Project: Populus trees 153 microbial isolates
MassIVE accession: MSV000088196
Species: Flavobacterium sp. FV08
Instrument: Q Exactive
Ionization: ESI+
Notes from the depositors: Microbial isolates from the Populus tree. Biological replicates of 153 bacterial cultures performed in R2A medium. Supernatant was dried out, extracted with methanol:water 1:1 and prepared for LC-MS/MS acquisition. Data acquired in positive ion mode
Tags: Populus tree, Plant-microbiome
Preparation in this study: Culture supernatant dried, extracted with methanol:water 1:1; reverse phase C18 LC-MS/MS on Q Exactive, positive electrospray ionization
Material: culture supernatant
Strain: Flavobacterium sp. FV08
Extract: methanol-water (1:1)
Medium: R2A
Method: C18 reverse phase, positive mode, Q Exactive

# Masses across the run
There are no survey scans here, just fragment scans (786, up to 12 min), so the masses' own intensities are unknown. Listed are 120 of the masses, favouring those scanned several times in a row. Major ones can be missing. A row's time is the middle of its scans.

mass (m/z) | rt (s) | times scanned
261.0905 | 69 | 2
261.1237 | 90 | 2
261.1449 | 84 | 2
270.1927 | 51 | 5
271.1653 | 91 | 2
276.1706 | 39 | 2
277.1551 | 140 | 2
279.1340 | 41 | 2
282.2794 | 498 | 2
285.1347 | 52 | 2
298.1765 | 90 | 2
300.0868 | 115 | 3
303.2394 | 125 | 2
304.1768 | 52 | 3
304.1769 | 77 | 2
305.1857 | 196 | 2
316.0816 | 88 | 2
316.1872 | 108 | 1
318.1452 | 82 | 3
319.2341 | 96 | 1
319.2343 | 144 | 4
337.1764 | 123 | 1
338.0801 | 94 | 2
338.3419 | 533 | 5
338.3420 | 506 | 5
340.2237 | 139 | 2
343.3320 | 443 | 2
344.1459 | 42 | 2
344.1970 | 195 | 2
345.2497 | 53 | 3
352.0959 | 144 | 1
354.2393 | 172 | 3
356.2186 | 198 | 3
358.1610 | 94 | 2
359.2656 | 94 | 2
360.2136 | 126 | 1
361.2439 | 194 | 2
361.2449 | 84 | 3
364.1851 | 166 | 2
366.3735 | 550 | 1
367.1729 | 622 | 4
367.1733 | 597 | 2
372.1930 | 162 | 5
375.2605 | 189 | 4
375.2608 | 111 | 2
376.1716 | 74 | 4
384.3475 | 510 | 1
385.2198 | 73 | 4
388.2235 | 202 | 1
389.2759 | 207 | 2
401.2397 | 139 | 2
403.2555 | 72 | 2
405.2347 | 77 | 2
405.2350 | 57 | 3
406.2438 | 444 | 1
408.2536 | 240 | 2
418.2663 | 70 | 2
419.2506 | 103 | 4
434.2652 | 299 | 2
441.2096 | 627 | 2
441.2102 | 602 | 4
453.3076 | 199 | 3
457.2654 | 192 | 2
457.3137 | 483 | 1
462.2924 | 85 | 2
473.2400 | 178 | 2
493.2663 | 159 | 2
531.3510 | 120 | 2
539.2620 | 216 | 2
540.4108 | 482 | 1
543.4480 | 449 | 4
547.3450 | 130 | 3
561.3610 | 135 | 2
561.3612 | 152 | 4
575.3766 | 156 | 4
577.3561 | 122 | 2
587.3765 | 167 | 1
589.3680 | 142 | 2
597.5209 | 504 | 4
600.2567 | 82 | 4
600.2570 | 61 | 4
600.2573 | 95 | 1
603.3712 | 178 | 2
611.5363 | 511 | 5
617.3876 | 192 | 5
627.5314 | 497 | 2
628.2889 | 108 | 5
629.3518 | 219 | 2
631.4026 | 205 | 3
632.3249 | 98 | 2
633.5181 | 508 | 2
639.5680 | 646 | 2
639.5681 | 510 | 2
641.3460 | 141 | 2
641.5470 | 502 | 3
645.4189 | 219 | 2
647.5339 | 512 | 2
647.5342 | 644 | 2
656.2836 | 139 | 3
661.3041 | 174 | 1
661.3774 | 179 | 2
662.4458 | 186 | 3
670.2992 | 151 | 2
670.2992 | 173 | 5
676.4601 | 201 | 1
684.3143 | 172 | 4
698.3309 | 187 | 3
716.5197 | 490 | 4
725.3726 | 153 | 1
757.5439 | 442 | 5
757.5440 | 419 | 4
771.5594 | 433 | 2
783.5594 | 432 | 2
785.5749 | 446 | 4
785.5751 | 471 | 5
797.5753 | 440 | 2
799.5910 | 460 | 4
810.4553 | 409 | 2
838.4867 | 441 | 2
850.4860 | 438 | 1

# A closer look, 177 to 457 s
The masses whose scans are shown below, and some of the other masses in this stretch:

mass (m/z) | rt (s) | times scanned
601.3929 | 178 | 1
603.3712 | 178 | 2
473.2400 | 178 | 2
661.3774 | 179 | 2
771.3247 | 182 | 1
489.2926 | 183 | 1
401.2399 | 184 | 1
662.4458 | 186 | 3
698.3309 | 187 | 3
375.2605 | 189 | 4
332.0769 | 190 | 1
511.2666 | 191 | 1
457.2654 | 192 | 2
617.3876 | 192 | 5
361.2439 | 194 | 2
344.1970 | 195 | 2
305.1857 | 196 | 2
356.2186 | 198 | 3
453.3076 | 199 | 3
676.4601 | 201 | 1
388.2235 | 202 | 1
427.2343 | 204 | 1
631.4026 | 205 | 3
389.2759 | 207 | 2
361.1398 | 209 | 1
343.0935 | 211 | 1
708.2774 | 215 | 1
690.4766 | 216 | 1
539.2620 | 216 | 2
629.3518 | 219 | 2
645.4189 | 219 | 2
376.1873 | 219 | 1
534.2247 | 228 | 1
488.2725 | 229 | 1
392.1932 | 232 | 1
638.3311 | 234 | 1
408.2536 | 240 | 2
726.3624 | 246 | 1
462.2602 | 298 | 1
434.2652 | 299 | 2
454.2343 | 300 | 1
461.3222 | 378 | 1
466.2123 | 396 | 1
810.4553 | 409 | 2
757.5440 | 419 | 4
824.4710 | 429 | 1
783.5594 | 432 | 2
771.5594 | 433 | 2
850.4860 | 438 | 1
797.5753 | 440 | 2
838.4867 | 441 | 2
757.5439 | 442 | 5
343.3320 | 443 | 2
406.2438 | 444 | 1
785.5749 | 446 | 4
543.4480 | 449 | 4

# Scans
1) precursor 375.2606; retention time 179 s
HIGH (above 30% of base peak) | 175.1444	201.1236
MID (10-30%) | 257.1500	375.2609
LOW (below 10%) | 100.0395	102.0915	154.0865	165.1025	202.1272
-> Likely formula C17H34N4O5 ([M+H]+, ion C17H35N4O5+). Confidence 0.98.
Structure candidates for C17H34N4O5 [M+H]+, most likely first:
- 19% CCC(=O)N(O)CCCCCNC(=O)CCC(=O)N(O)CCCCCN (in silico)
- 81% other

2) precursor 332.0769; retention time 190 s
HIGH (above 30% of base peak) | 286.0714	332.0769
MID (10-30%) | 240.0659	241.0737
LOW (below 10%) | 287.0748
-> Fragment formulas: 286.0714 C15H12NO5+, 240.0659 C14H10NO3+. Level 4: C16H13NO7 | [M+H]+.

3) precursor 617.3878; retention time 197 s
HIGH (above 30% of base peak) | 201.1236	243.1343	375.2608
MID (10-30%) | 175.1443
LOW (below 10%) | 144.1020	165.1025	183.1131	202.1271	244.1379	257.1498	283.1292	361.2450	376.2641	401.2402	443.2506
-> Assigned ions: 375.2608 C17H35N4O5+, 243.1343 C11H19N2O4+, 201.1236 C9H17N2O3+, 175.1443 C8H19N2O2+. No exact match. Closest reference: deferoxamine, CC(=O)N(O)CCCCCNC(=O)CCC(=O)N(O)CCCCCNC(=O)CCC(=O)N(O)CCCCCN ([M+H]+ 561.3606), shifted by +56.0262 (+C3H4O). Ion C28H53N6O9+, neutral C28H52N6O9. The scaffold is a hypothesis.

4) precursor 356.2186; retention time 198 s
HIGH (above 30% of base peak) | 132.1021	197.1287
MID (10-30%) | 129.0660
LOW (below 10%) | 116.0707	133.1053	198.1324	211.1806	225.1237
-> Fragments: 225.1237 C11H17N2O3+, 197.1287 C10H17N2O2+, 132.1021 C6H14NO2+, 129.0660 C5H9N2O2+. Likely formula C17H29N3O5 ([M+H]+, ion C17H30N3O5+). Confidence 0.91.

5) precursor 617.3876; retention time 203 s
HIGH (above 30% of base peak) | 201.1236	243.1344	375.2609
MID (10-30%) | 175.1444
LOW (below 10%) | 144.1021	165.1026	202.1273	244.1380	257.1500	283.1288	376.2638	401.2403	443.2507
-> Fragment formulas: 375.2609 C17H35N4O5+, 243.1344 C11H19N2O4+, 201.1236 C9H17N2O3+. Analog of deferoxamine (CC(=O)N(O)CCCCCNC(=O)CCC(=O)N(O)CCCCCNC(=O)CCC(=O)N(O)CCCCCN); mass difference +56.0262, +C3H4O. Ion C28H53N6O9+, neutral C28H52N6O9. The scaffold is a hypothesis.

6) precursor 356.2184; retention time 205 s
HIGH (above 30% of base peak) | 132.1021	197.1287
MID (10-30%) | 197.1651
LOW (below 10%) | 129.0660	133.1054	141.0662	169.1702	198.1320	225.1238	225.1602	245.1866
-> Likely formula C17H29N3O5 ([M+H]+, ion C17H30N3O5+). Confidence 0.90.

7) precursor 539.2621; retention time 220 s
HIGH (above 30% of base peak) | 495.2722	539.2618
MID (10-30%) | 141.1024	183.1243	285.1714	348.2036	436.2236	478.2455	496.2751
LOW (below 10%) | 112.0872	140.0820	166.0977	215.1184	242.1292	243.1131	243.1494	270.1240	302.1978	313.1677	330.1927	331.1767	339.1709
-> Assigned product ions: 495.2722 C26H35N6O4+, 348.2036 C17H26N5O3+. Likely formula C27H34N6O6 ([M+H]+, ion C27H35N6O6+). Confidence 0.95.

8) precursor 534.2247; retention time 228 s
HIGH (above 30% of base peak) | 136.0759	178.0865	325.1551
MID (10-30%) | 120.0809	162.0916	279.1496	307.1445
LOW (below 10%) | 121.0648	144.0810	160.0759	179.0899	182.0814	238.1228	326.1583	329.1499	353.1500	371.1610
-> Likely formula C29H31N3O7 ([M+H]+, ion C29H32N3O7+). Confidence 0.98.

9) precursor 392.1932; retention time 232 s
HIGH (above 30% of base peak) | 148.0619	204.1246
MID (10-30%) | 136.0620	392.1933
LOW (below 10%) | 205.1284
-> Fragments: 204.1246 C10H14N5+, 148.0619 C6H6N5+, 136.0620 C5H6N5+. Likely formula C18H25N5O5 ([M+H]+, ion C18H26N5O5+). Confidence 0.99.

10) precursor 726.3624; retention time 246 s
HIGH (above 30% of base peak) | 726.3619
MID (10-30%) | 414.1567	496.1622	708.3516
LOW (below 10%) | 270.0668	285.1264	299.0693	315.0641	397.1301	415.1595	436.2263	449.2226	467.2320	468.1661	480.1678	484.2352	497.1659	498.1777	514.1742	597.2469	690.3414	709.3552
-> Formula only (level 4): C36H48FN7O8, [M+H]+.

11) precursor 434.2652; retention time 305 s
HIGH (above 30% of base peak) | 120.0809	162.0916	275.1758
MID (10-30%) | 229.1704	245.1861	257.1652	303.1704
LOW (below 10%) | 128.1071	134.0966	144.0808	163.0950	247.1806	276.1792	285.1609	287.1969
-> Fragment formulas: 275.1758 C16H23N2O2+, 162.0916 C10H12NO+, 120.0809 C8H10N+. Likely formula C23H35N3O5 ([M+H]+, ion C23H36N3O5+). Confidence 0.99.

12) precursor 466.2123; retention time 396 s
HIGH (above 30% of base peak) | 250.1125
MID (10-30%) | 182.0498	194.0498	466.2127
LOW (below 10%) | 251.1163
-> Best ion formula, uncertain: C21H32N5O5S+. Confidence 0.73.
Structure candidates for C21H31N5O5S [M+H]+, most likely first:
- 20% C=C(C)CCN(c1nc(SC)nc2c1ncn2C1OC(CO)C(O)C1O)C(O)CC(=C)C
- 80% other

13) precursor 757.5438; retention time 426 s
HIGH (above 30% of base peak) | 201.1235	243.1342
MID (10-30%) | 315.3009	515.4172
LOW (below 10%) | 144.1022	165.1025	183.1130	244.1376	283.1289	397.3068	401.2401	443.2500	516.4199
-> Likely formula C38H72N6O9 ([M+H]+, ion C38H73N6O9+). Confidence 0.87. Class: Fatty Acyls.

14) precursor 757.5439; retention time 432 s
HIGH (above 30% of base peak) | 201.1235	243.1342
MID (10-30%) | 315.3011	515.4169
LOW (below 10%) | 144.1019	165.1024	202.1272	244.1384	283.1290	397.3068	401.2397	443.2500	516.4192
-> Fragment formulas: 243.1342 C11H19N2O4+, 201.1235 C9H17N2O3+. Likely formula C38H72N6O9 ([M+H]+, ion C38H73N6O9+). Confidence 0.87. Class: Fatty Acyls.

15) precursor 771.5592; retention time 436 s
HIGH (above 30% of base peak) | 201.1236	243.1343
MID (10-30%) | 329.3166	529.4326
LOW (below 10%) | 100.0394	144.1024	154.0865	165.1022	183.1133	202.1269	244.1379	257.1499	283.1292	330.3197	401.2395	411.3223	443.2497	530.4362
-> Low-mass fragments fit 165.1022 C9H13N2O+, 144.1024 C7H14NO2+. Formula: undetermined. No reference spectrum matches.

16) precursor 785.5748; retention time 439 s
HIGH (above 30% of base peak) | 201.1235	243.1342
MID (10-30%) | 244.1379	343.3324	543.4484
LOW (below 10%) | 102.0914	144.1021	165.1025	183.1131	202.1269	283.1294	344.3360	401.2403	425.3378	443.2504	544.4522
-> Fragments: 343.3324 C20H43N2O2+, 243.1342 C11H19N2O4+, 201.1235 C9H17N2O3+. Likely formula C40H76N6O9 ([M+H]+, ion C40H77N6O9+). Confidence 0.80.

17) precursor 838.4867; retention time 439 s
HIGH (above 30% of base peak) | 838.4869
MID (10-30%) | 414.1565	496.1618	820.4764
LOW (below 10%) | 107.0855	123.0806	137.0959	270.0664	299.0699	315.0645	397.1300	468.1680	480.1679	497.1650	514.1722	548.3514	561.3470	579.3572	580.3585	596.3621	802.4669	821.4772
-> Neutral losses: H2O to 820.4764, 2 H2O to 802.4669. Low-mass fragments fit 137.0959 C9H13O+, 123.0806 C8H11O+, 107.0855 C8H11+. Formula: undetermined. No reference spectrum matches.

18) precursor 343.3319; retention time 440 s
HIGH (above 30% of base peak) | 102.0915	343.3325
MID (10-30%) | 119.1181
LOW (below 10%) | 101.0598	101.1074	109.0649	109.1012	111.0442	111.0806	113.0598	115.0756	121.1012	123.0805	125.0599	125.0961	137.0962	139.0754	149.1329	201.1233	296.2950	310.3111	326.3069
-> The ion is C20H43N2O2+. Confidence 0.95.

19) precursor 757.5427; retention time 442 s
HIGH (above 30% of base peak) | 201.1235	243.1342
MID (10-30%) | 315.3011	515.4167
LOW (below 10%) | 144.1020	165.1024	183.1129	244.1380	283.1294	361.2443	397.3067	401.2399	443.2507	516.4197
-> Likely formula C38H72N6O9 ([M+H]+, ion C38H73N6O9+). Confidence 0.87. Class: Fatty Acyls.

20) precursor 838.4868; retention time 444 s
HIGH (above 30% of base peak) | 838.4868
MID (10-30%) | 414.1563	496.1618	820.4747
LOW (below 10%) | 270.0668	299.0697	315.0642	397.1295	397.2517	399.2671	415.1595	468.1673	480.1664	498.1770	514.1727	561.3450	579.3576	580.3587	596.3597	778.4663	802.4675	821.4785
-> Neutral losses: 2 H2O to 802.4675, C2H4O2 to 778.4663. Formula: undetermined. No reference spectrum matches.

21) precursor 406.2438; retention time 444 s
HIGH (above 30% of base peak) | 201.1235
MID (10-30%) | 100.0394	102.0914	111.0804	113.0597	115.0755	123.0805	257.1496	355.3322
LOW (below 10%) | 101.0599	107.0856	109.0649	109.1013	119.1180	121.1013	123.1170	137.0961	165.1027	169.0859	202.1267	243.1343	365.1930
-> Best ion formula, uncertain: C19H36NO8+. This scan alone may not settle the call. Some main peaks are unassigned, so the spectrum may be mixed.

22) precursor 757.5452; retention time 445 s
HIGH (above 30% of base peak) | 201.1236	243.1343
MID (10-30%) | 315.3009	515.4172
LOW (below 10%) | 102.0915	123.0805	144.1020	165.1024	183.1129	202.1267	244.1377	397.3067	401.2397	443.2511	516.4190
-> Fragments: 515.4172 C27H55N4O5+, 315.3009 C18H39N2O2+, 243.1343 C11H19N2O4+, 201.1236 C9H17N2O3+. Likely formula C38H72N6O9 ([M+H]+, ion C38H73N6O9+). Confidence 0.87. Class: Fatty Acyls.

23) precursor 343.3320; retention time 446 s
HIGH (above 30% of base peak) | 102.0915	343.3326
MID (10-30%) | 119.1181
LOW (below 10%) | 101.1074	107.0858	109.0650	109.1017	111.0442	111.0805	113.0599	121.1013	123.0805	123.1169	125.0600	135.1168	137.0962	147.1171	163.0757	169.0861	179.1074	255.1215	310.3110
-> Likely formula C20H42N2O2 ([M+H]+, ion C20H43N2O2+). Confidence 0.84.

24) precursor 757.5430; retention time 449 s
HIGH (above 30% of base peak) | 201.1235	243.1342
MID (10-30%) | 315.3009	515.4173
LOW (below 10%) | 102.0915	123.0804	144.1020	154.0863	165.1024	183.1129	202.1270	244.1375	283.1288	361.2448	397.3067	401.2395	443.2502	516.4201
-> Assigned product ions: 515.4173 C27H55N4O5+, 401.2395 C18H33N4O6+, 397.3067 C22H41N2O4+, 315.3009 C18H39N2O2+, 243.1342 C11H19N2O4+, 201.1235 C9H17N2O3+. Likely formula C38H72N6O9 ([M+H]+, ion C38H73N6O9+). Confidence 0.87.

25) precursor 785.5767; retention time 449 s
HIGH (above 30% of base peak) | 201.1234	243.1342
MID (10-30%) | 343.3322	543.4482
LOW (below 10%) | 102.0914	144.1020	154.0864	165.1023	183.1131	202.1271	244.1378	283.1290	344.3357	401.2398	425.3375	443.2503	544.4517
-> Likely formula C40H76N6O9 ([M+H]+, ion C40H77N6O9+). Confidence 0.80.

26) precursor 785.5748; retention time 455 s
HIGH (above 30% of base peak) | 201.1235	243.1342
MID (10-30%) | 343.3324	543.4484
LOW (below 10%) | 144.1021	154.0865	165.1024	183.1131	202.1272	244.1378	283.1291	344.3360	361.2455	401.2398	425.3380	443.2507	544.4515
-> Fragment formulas: 243.1342 C11H19N2O4+, 201.1235 C9H17N2O3+. Likely formula C40H76N6O9 ([M+H]+, ion C40H77N6O9+). Confidence 0.80.

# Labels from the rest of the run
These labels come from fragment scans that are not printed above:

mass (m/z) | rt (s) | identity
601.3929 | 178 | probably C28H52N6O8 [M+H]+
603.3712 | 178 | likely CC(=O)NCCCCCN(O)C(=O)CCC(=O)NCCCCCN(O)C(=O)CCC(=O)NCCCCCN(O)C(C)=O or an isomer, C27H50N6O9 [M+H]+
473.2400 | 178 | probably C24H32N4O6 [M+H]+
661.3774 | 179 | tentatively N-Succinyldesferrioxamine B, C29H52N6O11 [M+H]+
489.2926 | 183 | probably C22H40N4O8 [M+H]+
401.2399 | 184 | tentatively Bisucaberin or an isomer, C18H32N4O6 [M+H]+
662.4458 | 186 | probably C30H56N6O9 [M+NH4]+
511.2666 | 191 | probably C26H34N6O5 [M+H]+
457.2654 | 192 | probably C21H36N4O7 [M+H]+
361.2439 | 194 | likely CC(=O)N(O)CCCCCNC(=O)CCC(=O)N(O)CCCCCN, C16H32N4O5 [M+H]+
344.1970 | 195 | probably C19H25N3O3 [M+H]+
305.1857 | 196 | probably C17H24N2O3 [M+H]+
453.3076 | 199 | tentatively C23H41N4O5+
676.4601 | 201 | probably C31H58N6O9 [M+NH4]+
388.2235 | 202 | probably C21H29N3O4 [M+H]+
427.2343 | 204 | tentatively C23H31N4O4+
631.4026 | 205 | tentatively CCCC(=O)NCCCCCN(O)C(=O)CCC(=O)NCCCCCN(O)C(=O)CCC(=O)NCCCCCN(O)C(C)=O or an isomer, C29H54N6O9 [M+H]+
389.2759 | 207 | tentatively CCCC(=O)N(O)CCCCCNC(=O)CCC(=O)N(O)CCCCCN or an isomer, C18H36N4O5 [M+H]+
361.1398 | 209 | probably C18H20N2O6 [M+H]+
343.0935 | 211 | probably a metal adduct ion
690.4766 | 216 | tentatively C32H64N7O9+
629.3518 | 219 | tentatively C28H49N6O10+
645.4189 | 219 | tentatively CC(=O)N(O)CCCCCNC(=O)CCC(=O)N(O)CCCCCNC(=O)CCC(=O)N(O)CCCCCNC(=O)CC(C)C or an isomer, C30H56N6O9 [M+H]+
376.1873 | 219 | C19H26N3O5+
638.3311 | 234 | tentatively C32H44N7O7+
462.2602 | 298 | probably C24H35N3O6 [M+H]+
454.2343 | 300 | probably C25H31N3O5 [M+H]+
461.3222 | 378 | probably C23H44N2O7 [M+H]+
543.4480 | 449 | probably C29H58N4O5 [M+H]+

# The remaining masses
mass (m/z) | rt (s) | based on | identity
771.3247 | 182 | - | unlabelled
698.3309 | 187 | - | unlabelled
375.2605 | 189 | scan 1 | probably C17H34N4O5 [M+H]+
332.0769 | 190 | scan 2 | probably C16H13NO7 [M+H]+
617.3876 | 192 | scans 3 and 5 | probably C28H52N6O9 [M+H]+
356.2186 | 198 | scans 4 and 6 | probably C17H29N3O5 [M+H]+
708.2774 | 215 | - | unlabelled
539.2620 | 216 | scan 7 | probably C27H34N6O6 [M+H]+
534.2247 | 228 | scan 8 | probably C29H31N3O7 [M+H]+
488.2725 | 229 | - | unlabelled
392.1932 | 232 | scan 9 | probably C18H25N5O5 [M+H]+
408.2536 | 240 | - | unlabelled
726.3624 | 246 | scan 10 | probably C36H48FN7O8 [M+H]+
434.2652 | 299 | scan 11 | probably C23H35N3O5 [M+H]+
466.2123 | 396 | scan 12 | tentatively C21H32N5O5S+
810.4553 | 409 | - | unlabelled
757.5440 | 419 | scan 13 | probably C38H72N6O9 [M+H]+
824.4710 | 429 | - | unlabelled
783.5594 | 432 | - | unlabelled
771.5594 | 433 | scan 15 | unlabelled
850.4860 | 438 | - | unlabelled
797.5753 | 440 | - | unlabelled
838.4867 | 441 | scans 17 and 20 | unlabelled
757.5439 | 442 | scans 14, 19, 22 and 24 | probably C38H72N6O9 [M+H]+
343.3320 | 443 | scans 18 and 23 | probably C20H42N2O2 [M+H]+
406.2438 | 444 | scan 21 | tentatively C19H36NO8+ (the spectrum may be mixed)
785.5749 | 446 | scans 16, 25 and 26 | probably C40H76N6O9 [M+H]+